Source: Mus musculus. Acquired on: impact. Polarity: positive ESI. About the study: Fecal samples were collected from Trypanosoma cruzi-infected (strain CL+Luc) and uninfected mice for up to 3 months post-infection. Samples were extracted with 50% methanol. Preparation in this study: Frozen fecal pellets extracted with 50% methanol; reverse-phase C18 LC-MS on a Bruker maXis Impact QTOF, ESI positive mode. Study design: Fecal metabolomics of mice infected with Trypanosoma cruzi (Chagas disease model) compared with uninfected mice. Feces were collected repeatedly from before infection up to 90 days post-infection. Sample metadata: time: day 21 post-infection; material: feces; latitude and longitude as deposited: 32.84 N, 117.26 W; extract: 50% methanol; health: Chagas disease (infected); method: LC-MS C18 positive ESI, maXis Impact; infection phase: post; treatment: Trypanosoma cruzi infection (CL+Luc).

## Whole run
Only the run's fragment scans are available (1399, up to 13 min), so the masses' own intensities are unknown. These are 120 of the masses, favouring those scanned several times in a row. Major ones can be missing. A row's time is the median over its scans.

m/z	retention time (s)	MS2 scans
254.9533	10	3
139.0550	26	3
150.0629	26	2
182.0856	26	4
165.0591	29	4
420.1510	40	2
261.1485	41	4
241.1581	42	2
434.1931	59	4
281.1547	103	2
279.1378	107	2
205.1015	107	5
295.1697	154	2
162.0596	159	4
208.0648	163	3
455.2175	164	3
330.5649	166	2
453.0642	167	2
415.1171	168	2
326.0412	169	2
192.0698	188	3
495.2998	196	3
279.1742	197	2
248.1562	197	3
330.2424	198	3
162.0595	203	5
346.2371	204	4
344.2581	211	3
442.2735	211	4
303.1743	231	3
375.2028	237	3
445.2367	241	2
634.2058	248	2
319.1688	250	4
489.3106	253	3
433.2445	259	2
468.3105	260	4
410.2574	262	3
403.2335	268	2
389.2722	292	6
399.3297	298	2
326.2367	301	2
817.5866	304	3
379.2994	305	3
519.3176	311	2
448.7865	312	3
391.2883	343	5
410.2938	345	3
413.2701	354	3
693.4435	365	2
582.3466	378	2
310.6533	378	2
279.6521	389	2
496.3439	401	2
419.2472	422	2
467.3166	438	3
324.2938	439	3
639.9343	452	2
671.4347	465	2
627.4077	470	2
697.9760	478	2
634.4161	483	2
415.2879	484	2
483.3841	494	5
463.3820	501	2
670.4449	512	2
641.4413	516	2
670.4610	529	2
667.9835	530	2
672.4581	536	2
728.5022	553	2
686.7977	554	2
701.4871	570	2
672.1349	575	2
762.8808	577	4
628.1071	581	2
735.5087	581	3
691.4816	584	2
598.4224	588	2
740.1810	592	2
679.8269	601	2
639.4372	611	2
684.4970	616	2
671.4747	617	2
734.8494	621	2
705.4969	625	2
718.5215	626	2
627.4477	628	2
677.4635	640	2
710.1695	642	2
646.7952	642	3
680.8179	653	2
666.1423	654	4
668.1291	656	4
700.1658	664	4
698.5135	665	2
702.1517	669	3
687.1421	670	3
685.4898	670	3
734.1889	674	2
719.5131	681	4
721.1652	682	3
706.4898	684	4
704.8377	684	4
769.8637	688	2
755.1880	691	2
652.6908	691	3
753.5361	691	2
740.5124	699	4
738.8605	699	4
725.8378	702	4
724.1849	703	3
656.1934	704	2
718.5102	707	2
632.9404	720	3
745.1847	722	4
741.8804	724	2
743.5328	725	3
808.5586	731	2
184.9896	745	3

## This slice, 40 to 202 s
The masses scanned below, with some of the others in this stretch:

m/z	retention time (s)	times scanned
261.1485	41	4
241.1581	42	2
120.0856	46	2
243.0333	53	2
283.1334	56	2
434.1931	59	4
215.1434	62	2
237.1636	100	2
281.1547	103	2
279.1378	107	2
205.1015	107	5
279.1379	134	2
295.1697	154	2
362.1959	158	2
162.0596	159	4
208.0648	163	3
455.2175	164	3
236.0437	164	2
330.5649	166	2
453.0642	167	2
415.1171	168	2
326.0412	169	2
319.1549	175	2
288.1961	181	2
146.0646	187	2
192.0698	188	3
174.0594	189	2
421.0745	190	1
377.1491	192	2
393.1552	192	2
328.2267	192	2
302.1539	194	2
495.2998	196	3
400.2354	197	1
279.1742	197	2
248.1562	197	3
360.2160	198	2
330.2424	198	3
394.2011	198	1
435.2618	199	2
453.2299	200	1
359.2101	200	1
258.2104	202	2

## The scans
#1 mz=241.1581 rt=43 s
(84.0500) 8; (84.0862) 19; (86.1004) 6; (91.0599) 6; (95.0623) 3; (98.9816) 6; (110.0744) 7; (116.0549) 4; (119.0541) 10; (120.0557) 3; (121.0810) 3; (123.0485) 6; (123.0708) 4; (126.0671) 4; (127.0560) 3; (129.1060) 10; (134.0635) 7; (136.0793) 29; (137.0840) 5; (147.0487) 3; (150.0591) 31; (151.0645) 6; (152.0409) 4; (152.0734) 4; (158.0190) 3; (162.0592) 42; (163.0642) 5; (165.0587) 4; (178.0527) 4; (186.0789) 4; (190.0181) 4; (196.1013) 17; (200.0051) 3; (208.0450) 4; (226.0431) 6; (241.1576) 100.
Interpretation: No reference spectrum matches. Formula: undetermined.

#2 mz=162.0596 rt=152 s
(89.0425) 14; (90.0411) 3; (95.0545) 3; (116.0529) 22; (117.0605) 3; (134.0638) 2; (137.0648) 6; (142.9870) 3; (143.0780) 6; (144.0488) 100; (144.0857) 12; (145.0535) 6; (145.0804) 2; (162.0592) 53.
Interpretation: Composition C6H12NO2S+; not identified further. Confidence 0.99.

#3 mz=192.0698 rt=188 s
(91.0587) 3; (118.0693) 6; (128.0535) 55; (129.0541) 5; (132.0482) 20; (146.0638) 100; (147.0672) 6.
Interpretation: Tentatively N-acetyl-dl-methionine, CSCCC(NC(C)=O)C(=O)O (C7H13NO3S, [M+H]+). Confidence 0.52.
Candidates for C7H13NO3S [M+H]+, with the chance of each: N-acetyl-dl-methionine, CSCCC(NC(C)=O)C(=O)O, p=0.52; CC(=O)CNC(CCS)C(=O)O, p=0.05; other, p=0.43

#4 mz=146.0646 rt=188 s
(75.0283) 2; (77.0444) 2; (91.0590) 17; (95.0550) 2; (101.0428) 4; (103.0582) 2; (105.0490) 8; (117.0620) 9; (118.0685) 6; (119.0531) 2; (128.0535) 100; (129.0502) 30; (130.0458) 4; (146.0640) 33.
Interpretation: Likely formula C6H11NOS ([M+H]+, ion C6H12NOS+). A better scan would help confirm this. Confidence 0.82.

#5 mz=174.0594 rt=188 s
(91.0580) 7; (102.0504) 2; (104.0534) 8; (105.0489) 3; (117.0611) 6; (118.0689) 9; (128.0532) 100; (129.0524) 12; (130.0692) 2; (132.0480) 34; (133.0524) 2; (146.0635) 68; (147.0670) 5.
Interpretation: Comes out with scan 3, and together they fit one molecule, C7H13NO3S, as [M+H]+ there and [M+H-H2O]+ here. So this ion is probably C7H12NO2S+.
Candidates for C7H13NO3S [M+H-H2O]+, with the chance of each: N-acetyl-dl-methionine, CSCCC(NC(C)=O)C(=O)O, p=0.21; other, p=0.79

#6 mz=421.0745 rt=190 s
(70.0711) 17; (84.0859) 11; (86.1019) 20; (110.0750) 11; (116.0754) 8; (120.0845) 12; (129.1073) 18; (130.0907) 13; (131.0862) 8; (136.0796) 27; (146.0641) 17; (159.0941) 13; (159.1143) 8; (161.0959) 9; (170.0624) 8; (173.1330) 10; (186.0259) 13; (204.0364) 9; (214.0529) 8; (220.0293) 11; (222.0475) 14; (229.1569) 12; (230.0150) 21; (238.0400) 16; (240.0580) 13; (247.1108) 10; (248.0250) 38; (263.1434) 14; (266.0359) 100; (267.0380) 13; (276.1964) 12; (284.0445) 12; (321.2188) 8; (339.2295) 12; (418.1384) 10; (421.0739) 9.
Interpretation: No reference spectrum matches. Formula: undetermined.

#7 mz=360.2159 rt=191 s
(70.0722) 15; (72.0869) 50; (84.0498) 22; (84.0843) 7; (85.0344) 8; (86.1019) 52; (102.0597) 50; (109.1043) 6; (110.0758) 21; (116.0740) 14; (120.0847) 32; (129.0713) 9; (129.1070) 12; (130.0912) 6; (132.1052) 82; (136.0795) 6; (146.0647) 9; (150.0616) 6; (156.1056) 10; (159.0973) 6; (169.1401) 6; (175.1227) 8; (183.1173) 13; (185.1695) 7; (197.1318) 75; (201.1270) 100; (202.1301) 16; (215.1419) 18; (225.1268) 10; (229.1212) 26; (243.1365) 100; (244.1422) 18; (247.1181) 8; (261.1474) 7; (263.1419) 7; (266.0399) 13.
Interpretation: Likely formula C16H29N3O6 ([M+H]+, ion C16H30N3O6+).

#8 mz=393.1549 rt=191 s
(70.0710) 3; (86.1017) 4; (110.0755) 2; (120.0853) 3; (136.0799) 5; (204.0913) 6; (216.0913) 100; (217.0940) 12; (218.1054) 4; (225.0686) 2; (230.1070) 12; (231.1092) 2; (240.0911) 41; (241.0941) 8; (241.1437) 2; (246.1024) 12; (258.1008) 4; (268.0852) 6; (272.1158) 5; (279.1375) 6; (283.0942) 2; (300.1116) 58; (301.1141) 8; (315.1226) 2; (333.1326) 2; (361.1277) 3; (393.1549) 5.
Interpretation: Tentatively COC(=O)NC(C(=O)OC)C(O)Cc1c(C)nc2n(C)c3nc[nH]c3c(=O)n12 (C16H20N6O6, [M+H]+). Confidence 0.65.
Candidates for C16H20N6O6 [M+H]+, with the chance of each: COC(=O)NC(C(=O)OC)C(O)Cc1c(C)nc2n(C)c3nc[nH]c3c(=O)n12, p=0.65; COC(=O)NC(CC(O)c1c(C)nc2n(C)c3nc[nH]c3c(=O)n12)C(=O)OC (in silico), p=0.03; other, p=0.32

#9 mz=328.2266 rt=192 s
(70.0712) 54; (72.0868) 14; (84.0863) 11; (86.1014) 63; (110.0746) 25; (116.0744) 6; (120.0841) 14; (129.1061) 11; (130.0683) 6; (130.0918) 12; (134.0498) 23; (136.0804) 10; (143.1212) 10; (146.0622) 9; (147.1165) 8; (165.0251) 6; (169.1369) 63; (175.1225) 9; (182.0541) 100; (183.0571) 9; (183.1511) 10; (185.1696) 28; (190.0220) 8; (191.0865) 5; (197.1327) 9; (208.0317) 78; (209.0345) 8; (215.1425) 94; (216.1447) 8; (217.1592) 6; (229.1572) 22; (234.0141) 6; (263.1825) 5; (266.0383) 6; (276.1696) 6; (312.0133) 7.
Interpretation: Best ion formula, uncertain: C16H30N3O4+. A better scan would help confirm this. Much of the strong signal is not assigned to this ion.

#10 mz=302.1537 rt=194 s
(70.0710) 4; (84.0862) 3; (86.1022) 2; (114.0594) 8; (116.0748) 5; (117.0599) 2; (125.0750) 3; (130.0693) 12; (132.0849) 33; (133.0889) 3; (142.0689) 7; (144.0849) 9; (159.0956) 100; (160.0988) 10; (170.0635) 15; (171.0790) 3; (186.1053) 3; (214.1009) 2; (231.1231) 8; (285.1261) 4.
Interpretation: Best ion formula, uncertain: C16H20N3O3+. A better scan would help confirm this. Much of the strong signal is not assigned to this ion.

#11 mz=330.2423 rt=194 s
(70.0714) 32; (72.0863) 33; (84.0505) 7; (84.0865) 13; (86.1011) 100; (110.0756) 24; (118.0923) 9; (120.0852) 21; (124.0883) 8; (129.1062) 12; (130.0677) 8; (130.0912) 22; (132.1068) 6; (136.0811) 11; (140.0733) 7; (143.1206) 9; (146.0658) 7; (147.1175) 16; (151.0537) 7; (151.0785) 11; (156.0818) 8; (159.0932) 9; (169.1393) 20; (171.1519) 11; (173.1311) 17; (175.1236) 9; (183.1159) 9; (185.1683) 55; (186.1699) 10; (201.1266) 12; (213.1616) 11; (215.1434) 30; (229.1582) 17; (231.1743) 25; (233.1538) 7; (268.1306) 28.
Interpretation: Best ion formula, uncertain: C16H32N3O4+. A better scan would help confirm this. Much of the strong signal is not assigned to this ion.

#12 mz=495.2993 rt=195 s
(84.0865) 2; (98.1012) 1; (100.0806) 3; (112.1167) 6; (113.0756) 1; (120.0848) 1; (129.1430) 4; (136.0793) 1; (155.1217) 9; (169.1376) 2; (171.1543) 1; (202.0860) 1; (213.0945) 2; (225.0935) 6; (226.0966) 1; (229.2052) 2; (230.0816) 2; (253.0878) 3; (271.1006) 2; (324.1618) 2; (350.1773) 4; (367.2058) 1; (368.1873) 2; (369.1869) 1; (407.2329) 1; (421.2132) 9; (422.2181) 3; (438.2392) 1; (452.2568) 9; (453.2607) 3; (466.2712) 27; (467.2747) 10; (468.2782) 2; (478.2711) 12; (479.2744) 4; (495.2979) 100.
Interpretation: Likely formula C28H38N4O4 ([M+H]+, ion C28H39N4O4+). Confidence 0.77.
Candidates for C28H38N4O4 [M+H]+, with the chance of each: O=C1CC2NCCCNCCCCN(CCCN1)C(=O)CCc1ccc(O)c(c1)Oc1ccc2cc1 (in silico), p=0.17; other, p=0.83

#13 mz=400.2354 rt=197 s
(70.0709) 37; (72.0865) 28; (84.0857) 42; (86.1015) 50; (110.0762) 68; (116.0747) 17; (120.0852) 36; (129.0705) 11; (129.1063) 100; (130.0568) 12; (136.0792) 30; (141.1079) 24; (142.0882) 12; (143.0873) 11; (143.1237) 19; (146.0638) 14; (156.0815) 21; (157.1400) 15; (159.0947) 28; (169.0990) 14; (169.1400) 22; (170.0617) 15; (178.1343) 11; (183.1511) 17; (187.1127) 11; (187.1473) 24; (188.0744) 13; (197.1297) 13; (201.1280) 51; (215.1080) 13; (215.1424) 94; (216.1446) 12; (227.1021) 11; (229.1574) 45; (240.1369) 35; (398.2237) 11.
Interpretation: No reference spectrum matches. Formula: undetermined.

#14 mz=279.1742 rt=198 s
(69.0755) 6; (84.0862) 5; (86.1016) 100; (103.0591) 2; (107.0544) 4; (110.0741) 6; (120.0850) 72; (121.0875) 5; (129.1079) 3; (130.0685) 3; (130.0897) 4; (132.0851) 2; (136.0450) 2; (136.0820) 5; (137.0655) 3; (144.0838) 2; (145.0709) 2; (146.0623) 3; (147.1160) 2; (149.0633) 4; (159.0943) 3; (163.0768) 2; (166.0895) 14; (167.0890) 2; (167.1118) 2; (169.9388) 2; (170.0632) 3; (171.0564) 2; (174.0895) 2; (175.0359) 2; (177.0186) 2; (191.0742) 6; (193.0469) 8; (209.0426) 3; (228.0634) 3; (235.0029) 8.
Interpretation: Best ion formula, uncertain: C15H23N2O3+. A better scan would help confirm this. Much of the strong signal is not assigned to this ion.

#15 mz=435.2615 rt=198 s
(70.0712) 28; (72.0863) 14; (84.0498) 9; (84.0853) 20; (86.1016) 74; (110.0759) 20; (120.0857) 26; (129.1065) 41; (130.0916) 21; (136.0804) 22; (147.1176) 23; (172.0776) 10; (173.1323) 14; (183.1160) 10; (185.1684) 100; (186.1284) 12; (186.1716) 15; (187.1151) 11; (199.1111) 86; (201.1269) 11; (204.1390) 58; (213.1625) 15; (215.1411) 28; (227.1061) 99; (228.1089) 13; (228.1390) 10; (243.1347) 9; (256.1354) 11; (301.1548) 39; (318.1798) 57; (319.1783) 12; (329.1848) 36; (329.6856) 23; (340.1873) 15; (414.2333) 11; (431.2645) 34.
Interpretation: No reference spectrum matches. Formula: undetermined.

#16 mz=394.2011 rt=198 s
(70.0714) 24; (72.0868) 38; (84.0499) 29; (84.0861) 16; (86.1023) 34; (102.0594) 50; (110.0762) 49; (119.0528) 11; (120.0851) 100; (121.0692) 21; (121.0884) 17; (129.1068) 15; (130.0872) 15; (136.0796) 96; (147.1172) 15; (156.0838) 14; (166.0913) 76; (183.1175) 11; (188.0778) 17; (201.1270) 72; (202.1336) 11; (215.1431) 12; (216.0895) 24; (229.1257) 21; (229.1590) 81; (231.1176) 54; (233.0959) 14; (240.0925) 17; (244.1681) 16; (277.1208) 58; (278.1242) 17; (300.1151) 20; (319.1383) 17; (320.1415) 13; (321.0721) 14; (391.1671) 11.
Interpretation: Composition C19H28N3O6+; not identified further. A better scan would help confirm this. Much of the strong signal is not assigned to this ion.

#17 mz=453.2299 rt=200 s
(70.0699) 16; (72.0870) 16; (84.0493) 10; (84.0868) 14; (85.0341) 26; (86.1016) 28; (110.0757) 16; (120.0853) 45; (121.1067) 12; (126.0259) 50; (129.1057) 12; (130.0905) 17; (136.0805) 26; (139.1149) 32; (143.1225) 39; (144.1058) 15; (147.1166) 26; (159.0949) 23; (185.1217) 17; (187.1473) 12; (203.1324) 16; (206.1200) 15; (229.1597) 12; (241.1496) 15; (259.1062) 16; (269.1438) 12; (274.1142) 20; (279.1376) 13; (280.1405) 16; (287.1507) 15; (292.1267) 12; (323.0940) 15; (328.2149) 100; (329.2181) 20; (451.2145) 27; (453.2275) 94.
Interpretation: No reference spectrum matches. Formula: undetermined.

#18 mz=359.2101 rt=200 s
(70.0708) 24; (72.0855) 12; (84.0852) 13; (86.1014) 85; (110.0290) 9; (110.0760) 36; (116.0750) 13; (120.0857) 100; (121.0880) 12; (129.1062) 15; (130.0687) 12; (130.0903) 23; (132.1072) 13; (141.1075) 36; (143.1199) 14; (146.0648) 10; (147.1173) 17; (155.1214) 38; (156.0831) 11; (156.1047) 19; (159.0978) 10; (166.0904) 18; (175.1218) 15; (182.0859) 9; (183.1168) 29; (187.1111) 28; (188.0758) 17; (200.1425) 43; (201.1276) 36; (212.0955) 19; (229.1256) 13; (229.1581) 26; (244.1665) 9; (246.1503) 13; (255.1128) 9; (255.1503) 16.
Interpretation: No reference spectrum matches. Formula: undetermined.

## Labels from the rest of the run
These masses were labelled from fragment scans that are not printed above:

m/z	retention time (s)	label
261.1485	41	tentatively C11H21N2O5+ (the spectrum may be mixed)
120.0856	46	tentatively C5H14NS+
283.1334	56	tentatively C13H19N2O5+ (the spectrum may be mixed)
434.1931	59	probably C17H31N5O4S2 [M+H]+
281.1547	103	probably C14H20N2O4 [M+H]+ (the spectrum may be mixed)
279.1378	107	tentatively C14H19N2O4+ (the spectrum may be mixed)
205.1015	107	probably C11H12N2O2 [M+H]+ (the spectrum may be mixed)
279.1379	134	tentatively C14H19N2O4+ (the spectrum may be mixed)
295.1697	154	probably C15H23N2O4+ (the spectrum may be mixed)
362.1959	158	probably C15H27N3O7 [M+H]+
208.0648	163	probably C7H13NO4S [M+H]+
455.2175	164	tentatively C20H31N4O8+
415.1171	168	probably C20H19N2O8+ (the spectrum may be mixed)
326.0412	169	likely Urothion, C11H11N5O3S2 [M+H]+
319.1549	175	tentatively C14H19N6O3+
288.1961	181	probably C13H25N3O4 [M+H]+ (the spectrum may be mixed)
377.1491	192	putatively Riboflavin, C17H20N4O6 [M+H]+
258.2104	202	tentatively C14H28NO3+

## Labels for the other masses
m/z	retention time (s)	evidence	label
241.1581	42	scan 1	unknown
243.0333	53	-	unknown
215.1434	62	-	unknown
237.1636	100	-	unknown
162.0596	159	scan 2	C6H12NO2S+
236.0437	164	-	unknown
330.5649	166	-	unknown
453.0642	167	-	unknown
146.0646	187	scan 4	probably C6H11NOS [M+H]+
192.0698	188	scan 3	tentatively N-acetyl-dl-methionine, C7H13NO3S [M+H]+
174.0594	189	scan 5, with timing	probably [M+H-H2O]+ of the molecule that gives 192.0698 (tentatively N-acetyl-dl-methionine)
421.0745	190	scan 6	unknown
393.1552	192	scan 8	tentatively COC(=O)NC(C(=O)OC)C(O)Cc1c(C)nc2n(C)c3nc[nH]c3c(=O)n12, C16H20N6O6 [M+H]+
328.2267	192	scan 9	tentatively C16H30N3O4+ (the spectrum may be mixed)
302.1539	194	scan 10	tentatively C16H20N3O3+ (the spectrum may be mixed)
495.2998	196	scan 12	probably C28H38N4O4 [M+H]+
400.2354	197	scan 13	unknown
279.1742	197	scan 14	tentatively C15H23N2O3+ (the spectrum may be mixed)
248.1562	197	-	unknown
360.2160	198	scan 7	probably C16H29N3O6 [M+H]+
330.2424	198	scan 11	tentatively C16H32N3O4+ (the spectrum may be mixed)
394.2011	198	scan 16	probably C19H28N3O6+ (the spectrum may be mixed)
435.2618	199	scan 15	unknown
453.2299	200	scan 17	unknown
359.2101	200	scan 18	unknown

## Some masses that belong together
- At 188 s, 2 masses probably come from one molecule, tentatively N-acetyl-dl-methionine (C7H13NO3S): 192.0698 [M+H]+ and 174.0594 [M+H-H2O]+.